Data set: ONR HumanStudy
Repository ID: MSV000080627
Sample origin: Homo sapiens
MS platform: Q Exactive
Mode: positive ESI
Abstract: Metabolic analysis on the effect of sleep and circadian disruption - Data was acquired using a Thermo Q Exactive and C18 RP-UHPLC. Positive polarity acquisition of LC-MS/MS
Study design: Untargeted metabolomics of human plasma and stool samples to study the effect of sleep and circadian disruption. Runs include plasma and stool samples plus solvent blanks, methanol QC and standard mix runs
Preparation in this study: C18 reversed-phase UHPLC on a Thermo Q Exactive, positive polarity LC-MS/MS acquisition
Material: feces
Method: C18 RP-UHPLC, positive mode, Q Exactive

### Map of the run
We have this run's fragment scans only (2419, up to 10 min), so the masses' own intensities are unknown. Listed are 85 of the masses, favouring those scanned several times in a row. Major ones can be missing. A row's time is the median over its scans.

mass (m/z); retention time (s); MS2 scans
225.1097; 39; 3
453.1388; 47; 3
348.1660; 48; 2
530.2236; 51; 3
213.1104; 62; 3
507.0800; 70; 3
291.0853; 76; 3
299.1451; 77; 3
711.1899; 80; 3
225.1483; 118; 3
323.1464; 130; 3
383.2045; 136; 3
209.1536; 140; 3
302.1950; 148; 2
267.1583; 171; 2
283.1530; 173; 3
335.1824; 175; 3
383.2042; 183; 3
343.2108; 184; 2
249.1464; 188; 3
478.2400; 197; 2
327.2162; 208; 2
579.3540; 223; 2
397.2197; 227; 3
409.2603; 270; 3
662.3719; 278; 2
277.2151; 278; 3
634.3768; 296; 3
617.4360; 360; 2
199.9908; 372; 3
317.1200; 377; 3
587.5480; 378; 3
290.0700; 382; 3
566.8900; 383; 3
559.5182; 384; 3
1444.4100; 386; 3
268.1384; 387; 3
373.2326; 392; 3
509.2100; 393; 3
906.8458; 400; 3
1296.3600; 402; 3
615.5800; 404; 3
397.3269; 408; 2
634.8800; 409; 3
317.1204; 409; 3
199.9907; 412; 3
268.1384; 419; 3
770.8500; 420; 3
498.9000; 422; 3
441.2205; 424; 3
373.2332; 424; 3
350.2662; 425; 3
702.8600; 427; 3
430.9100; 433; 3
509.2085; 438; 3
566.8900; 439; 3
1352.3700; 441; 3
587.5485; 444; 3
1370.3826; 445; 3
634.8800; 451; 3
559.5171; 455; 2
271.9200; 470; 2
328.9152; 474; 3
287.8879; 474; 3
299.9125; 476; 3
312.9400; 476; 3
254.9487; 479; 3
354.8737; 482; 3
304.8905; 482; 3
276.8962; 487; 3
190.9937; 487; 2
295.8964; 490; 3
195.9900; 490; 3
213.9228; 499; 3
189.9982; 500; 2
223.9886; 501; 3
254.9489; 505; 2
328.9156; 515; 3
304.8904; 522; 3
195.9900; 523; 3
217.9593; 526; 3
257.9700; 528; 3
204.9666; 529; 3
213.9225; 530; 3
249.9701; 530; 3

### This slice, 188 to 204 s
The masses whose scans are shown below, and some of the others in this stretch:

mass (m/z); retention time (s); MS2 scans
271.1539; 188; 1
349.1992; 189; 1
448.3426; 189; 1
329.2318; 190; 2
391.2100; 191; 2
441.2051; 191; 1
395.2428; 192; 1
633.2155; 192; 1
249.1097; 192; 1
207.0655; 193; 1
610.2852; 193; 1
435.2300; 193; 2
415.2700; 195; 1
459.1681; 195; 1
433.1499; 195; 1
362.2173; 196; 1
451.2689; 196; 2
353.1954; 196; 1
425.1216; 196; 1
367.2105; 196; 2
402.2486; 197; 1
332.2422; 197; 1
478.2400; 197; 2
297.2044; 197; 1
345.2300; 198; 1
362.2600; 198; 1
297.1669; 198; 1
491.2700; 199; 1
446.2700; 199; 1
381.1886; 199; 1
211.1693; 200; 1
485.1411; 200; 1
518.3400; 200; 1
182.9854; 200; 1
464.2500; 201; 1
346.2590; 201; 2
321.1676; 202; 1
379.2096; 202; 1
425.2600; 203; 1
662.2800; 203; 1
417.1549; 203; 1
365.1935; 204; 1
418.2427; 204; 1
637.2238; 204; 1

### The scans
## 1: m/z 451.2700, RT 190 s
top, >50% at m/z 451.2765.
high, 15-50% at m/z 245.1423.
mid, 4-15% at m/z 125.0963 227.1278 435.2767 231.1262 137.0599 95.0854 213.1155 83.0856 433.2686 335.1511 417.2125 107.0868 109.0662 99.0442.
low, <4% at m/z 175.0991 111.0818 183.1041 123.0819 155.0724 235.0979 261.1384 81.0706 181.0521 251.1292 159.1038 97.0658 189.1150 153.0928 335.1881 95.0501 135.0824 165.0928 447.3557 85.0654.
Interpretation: Small ions: 97.0658 C6H9O+, 95.0854 C7H11+, 95.0501 C6H7O+, 85.0654 C5H9O+, 83.0856 C6H11+, 81.0706 C6H9+.

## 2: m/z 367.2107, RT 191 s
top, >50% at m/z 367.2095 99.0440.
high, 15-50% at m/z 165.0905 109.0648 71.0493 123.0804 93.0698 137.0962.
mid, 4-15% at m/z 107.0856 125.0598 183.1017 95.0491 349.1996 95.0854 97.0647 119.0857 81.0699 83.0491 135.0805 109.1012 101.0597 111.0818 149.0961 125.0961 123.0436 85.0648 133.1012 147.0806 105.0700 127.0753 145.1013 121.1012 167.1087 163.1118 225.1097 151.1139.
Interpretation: Tentative composition C20H31O6+.
Peaks: 367.2095: C20H31O6+ (precursor); 349.1996: C20H29O5+ (loss of H2O); 183.1017: C10H15O3+ (loss of C10H16O3); 165.0905: C10H13O2+; 163.1118: C11H15O+; 149.0961: C10H13O+; 147.0806: C10H11O+; 145.1013: C11H13+; 137.0962: C9H13O+; 135.0805: C9H11O+; 133.1012: C10H13+; 127.0753: C7H11O2+; 125.0598: C7H9O2+; 123.0436: C7H7O2+; 119.0857: C9H11+; 109.1012: C8H13+; 109.0648: C7H9O+; 107.0856: C8H11+; 105.0700: C8H9+; 101.0597: C5H9O2+; 99.0440: C5H7O2+; 97.0647: C6H9O+; 95.0854: C7H11+; 95.0491: C6H7O+; 93.0698: C7H9+; 85.0648: C5H9O+; 83.0491: C5H7O+; 81.0699: C6H9+; 71.0493: C4H7O+

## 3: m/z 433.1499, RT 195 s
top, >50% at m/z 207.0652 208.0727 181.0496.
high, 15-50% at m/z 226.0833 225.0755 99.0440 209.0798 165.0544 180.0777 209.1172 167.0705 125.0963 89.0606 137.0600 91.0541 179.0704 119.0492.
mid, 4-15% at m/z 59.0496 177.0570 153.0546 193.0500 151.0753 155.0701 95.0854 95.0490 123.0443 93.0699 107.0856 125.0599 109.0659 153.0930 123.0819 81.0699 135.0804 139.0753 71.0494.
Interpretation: Likely formula C22H24O9 ([M+H]+, ion C22H25O9+).
Peaks: 226.0833: C11H14O5+•; 225.0755: C11H13O5+; 209.1172: C12H17O3+; 209.0798: C11H13O4+; 208.0727: C11H12O4+•; 207.0652: C11H11O4+; 193.0500: C10H9O4+; 181.0496: C9H9O4+; 180.0777: C10H12O3+•; 179.0704: C10H11O3+; 167.0705: C9H11O3+; 165.0544: C9H9O3+; 155.0701: C8H11O3+; 153.0546: C8H9O3+; 151.0753: C9H11O2+; 139.0753: C8H11O2+; 137.0600: C8H9O2+; 135.0804: C9H11O+; 125.0599: C7H9O2+; 123.0443: C7H7O2+; 119.0492: C8H7O+; 109.0659: C7H9O+; 107.0856: C8H11+; 99.0440: C5H7O2+; 95.0854: C7H11+; 95.0490: C6H7O+; 93.0699: C7H9+; 91.0541: C7H7+; 89.0606: C4H9O2+; 81.0699: C6H9+; 71.0494: C4H7O+; 59.0496: C3H7O+
Chance of each structure for C22H24O9 [M+H]+: COc1cc(C(C)=O)ccc1OC(CO)C(=O)c1cc(OC)c(OC(C)=O)c(OC)c1 (12%); COc1cc(C(=O)C(CO)Oc2c(OC)cc(C=CC=O)cc2OC)cc(OC)c1O (in silico) (11%); not listed (77%)

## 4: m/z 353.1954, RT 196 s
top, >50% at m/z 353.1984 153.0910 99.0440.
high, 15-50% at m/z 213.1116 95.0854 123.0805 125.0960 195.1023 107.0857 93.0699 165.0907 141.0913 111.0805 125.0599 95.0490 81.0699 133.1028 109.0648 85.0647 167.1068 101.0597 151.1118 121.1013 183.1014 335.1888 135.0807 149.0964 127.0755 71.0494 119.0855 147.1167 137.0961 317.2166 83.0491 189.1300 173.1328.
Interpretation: Likely formula C19H28O6 ([M+H]+, ion C19H29O6+).
Peaks: 353.1984: C19H29O6+ (precursor); 213.1116: C11H17O4+ (loss of C8H12O2); 195.1023: C11H15O3+ (loss of C8H14O3); 183.1014: C10H15O3+ (loss of C9H14O3); 173.1328: C13H17+ (loss of C6H12O6); 167.1068: C10H15O2+ (loss of C9H14O4); 165.0907: C10H13O2+ (loss of C9H16O4); 153.0910: C9H13O2+; 151.1118: C10H15O+; 149.0964: C10H13O+; 147.1167: C11H15+; 141.0913: C8H13O2+; 137.0961: C9H13O+; 135.0807: C9H11O+; 127.0755: C7H11O2+; 125.0599: C7H9O2+; 119.0855: C9H11+; 111.0805: C7H11O+; 109.0648: C7H9O+; 107.0857: C8H11+; 101.0597: C5H9O2+; 99.0440: C5H7O2+; 95.0854: C7H11+; 95.0490: C6H7O+; 93.0699: C7H9+; 85.0647: C5H9O+; 83.0491: C5H7O+; 81.0699: C6H9+; 71.0494: C4H7O+

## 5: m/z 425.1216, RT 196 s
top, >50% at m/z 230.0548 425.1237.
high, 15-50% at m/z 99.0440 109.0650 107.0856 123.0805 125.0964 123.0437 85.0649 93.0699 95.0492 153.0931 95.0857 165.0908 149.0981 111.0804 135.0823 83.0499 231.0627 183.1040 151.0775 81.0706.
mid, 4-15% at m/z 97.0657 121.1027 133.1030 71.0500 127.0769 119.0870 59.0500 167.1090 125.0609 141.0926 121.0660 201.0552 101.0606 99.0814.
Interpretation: Tentative composition C21H22NaO8+. Another ion of the same compound would help confirm this.
Peaks: 425.1237: C21H22NaO8+ (precursor); 231.0627: C11H12NaO4+ (loss of C10H10O4); 230.0548: C11H11NaO4+•; 201.0552: C12H9O3+; 165.0908: C10H13O2+; 123.0437: C7H7O2+; 111.0804: C7H11O+; 109.0650: C7H9O+; 107.0856: C8H11+; 101.0606: C5H9O2+; 99.0814: C6H11O+; 99.0440: C5H7O2+; 97.0657: C6H9O+; 95.0857: C7H11+; 95.0492: C6H7O+; 93.0699: C7H9+; 85.0649: C5H9O+; 83.0499: C5H7O+; 81.0706: C6H9+; 71.0500: C4H7O+; 59.0500: C3H7O+

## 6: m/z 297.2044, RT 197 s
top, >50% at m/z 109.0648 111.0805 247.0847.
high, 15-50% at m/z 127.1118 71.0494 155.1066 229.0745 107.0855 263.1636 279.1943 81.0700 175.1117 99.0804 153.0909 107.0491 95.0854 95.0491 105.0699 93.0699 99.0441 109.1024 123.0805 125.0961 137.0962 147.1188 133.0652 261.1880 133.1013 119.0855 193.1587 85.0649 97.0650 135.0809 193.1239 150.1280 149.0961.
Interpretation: Tentative composition C17H29O4+.
Peaks: 279.1943: C17H27O3+ (loss of H2O); 263.1636: C16H23O3+; 193.1587: C13H21O+ (loss of C4H8O3); 155.1066: C9H15O2+ (loss of C8H14O2); 153.0909: C9H13O2+ (loss of C8H16O2); 149.0961: C10H13O+ (loss of C7H16O3); 137.0962: C9H13O+ (loss of C8H16O3); 135.0809: C9H11O+ (loss of C8H18O3); 133.1013: C10H13+ (loss of C7H16O4); 133.0652: C9H9O+; 127.1118: C8H15O+ (loss of C9H14O3); 119.0855: C9H11+ (loss of C8H18O4); 111.0805: C7H11O+ (loss of C10H18O3); 109.0648: C7H9O+ (loss of C10H20O3); 107.0855: C8H11+ (loss of C9H18O4); 107.0491: C7H7O+ (loss of C10H22O3); 105.0699: C8H9+ (loss of C9H20O4); 99.0804: C6H11O+ (loss of C11H18O3); 99.0441: C5H7O2+ (loss of C12H22O2); 97.0650: C6H9O+; 95.0854: C7H11+; 95.0491: C6H7O+; 93.0699: C7H9+; 85.0649: C5H9O+; 81.0700: C6H9+; 71.0494: C4H7O+

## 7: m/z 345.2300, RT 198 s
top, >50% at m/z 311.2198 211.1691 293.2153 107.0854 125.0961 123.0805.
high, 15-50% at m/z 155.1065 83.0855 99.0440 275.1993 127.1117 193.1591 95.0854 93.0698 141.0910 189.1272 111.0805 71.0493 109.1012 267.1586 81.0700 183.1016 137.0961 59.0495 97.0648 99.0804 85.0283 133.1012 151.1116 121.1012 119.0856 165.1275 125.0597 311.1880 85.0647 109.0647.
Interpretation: Small ions: 133.1012 C10H13+, 119.0856 C9H11+, 109.1012 C8H13+, 107.0854 C8H11+, 95.0854 C7H11+, 93.0698 C7H9+, 85.0283 C4H5O2+, 83.0855 C6H11+, 81.0700 C6H9+, 59.0495 C3H7O+.

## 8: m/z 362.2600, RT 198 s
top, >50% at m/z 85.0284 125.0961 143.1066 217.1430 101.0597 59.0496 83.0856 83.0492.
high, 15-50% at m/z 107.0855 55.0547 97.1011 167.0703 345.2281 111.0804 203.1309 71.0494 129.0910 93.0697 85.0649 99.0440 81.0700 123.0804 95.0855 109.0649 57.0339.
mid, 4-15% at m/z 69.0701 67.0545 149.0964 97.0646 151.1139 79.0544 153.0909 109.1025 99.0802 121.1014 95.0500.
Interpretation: Small ions: 107.0855 C8H11+, 97.1011 C7H13+, 95.0855 C7H11+, 95.0500 C6H7O+, 93.0697 C7H9+, 85.0284 C4H5O2+, 83.0856 C6H11+, 81.0700 C6H9+, 79.0544 C6H7+, 69.0701 C5H9+, 67.0545 C5H7+, 59.0496 C3H7O+, 57.0339 C3H5O+, 55.0547 C4H7+.

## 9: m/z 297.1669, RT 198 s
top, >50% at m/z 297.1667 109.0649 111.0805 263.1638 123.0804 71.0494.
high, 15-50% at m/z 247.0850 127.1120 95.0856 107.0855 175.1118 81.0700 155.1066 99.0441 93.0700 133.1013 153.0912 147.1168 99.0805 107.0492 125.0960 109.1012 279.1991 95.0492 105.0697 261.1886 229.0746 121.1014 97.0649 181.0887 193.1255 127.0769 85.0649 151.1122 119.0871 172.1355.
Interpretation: Small ions: 147.1168 C11H15+, 133.1013 C10H13+, 109.1012 C8H13+, 107.0855 C8H11+, 105.0697 C8H9+, 95.0856 C7H11+, 93.0700 C7H9+, 81.0700 C6H9+.

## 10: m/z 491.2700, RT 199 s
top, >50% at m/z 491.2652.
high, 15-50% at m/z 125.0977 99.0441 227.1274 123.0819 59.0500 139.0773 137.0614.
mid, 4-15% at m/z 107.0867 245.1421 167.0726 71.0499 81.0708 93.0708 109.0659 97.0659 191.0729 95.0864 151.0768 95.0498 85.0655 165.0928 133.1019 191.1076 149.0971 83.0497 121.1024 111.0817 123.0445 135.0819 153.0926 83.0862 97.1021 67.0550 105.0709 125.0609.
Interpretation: Small ions: 149.0971 C10H13O+, 133.1019 C10H13+, 123.0445 C7H7O2+, 109.0659 C7H9O+, 105.0709 C8H9+, 97.1021 C7H13+, 97.0659 C6H9O+, 95.0864 C7H11+, 95.0498 C6H7O+, 93.0708 C7H9+, 85.0655 C5H9O+, 83.0862 C6H11+, 83.0497 C5H7O+, 81.0708 C6H9+, 71.0499 C4H7O+, 67.0550 C5H7+, 59.0500 C3H7O+.

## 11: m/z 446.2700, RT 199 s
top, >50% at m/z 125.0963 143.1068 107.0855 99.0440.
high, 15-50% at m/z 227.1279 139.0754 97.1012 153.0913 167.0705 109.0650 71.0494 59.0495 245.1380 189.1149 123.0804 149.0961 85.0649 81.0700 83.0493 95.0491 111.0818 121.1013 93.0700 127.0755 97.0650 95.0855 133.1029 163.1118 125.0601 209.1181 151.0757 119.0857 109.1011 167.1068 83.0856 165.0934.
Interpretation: Small ions: 119.0857 C9H11+, 109.1011 C8H13+, 107.0855 C8H11+, 97.1012 C7H13+, 95.0855 C7H11+, 93.0700 C7H9+, 83.0856 C6H11+, 81.0700 C6H9+, 59.0495 C3H7O+.

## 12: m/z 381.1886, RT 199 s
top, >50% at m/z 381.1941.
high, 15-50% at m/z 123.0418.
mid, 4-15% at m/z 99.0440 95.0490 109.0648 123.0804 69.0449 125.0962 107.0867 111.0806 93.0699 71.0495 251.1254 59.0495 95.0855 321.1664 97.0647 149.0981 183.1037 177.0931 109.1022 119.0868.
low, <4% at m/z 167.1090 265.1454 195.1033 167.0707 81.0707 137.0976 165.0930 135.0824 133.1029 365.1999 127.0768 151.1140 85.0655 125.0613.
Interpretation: Precursor loses C2H4O2 to 321.1664. Small ions: 109.1022 C8H13+, 107.0867 C8H11+, 95.0855 C7H11+, 93.0699 C7H9+, 85.0655 C5H9O+, 81.0707 C6H9+, 69.0449 C3H5N2+, 59.0495 C3H7O+. Formula candidates: C16H25N6O5+ 0.08.

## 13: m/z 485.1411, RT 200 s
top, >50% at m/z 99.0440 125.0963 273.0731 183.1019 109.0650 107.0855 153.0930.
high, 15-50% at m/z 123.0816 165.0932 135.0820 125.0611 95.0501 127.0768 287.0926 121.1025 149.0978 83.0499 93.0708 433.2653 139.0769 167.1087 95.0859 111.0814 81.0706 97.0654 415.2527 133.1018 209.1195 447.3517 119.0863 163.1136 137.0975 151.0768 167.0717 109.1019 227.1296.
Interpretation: Small ions: 133.1018 C10H13+, 119.0863 C9H11+, 111.0814 C7H11O+, 109.1019 C8H13+, 107.0855 C8H11+, 97.0654 C6H9O+, 95.0859 C7H11+, 95.0501 C6H7O+, 93.0708 C7H9+, 83.0499 C5H7O+, 81.0706 C6H9+.

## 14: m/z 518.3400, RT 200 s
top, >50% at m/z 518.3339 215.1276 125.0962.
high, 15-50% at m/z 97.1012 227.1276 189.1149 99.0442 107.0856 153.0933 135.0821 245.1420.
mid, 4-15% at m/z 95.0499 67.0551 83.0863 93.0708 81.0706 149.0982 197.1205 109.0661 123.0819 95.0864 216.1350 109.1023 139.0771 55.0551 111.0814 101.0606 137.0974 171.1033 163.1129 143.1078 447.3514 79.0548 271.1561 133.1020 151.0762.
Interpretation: Small ions: 143.1078 C8H15O2+, 133.1020 C10H13+, 111.0814 C7H11O+, 109.1023 C8H13+, 107.0856 C8H11+, 101.0606 C5H9O2+, 97.1012 C7H13+, 95.0864 C7H11+, 95.0499 C6H7O+, 93.0708 C7H9+, 83.0863 C6H11+, 81.0706 C6H9+, 79.0548 C6H7+, 67.0551 C5H7+, 55.0551 C4H7+.

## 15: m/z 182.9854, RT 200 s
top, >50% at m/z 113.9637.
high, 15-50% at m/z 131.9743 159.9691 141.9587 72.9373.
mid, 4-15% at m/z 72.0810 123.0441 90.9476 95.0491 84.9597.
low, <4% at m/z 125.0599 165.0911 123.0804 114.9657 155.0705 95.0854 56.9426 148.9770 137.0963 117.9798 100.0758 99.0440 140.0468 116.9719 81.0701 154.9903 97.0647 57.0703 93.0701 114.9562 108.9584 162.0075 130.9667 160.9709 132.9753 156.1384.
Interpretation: Reads as inorganic or metal-containing ion.

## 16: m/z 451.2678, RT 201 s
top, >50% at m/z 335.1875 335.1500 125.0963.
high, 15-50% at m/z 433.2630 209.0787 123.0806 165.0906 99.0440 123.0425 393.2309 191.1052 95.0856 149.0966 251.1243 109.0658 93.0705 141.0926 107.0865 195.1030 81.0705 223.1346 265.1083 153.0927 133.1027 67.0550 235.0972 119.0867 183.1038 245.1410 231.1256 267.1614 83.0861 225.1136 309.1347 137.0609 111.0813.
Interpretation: Small ions: 149.0966 C10H13O+, 111.0813 C7H11O+, 109.0658 C7H9O+, 107.0865 C8H11+, 95.0856 C7H11+, 93.0705 C7H9+, 83.0861 C6H11+, 81.0705 C6H9+, 67.0550 C5H7+.

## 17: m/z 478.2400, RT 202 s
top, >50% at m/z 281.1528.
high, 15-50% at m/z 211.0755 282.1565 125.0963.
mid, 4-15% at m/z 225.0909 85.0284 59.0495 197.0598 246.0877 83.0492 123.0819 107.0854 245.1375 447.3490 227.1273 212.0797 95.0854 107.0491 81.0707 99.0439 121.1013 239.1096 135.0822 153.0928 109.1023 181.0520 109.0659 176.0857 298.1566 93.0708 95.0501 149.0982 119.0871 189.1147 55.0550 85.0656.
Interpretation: Likely formula C25H32O8 ([M+NH4]+, ion C25H36NO8+).
Peaks: 281.1528: C19H21O2+ (loss of C6H15NO6); 246.0877: C14H14O4+•; 245.1375: C12H21O5+; 227.1273: C12H19O4+; 225.0909: C15H13O2+; 211.0755: C14H11O2+; 197.0598: C13H9O2+; 109.1023: C8H13+; 109.0659: C7H9O+; 107.0854: C8H11+; 107.0491: C7H7O+; 99.0439: C5H7O2+; 95.0854: C7H11+; 95.0501: C6H7O+; 93.0708: C7H9+; 85.0656: C5H9O+; 85.0284: C4H5O2+; 83.0492: C5H7O+; 81.0707: C6H9+; 59.0495: C3H7O+; 55.0550: C4H7+

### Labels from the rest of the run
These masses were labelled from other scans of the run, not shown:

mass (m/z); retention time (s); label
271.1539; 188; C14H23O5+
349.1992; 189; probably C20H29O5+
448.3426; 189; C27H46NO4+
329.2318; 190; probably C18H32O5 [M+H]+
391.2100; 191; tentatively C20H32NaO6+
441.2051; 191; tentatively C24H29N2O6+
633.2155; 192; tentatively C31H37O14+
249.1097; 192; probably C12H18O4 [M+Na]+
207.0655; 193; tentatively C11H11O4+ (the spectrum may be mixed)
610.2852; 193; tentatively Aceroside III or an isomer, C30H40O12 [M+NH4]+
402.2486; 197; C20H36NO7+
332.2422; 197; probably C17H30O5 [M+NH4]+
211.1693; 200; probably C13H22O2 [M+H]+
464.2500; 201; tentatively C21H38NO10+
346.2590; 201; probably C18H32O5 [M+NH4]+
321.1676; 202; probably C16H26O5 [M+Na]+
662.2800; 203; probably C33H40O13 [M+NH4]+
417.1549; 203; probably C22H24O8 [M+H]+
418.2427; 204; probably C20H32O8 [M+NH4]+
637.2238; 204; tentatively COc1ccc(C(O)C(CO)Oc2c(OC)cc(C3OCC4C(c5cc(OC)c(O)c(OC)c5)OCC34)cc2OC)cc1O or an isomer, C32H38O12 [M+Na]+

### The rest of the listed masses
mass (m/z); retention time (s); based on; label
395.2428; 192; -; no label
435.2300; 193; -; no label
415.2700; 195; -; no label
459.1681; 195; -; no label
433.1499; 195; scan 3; probably C22H24O9 [M+H]+
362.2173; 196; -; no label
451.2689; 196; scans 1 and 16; no label
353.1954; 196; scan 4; probably C19H28O6 [M+H]+
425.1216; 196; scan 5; tentatively C21H22NaO8+
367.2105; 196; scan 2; tentatively C20H31O6+
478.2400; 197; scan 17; probably C25H32O8 [M+NH4]+
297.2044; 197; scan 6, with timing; probably [M+H-H2O]+ of the molecule that gives 332.2422 (C17H30O5)
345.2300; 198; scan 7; no label
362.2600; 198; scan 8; no label
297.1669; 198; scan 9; no label
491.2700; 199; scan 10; no label
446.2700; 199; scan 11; no label
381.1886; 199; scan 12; no label
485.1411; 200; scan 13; no label
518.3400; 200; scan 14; no label
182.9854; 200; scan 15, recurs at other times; probably an inorganic or metal-containing ion (perhaps background, or a peak's tail)
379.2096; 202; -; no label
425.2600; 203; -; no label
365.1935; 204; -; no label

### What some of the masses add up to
- At 197 s, 2 masses probably come from one molecule, C17H30O5: 332.2422 [M+NH4]+ and 297.2044 [M+H-H2O]+.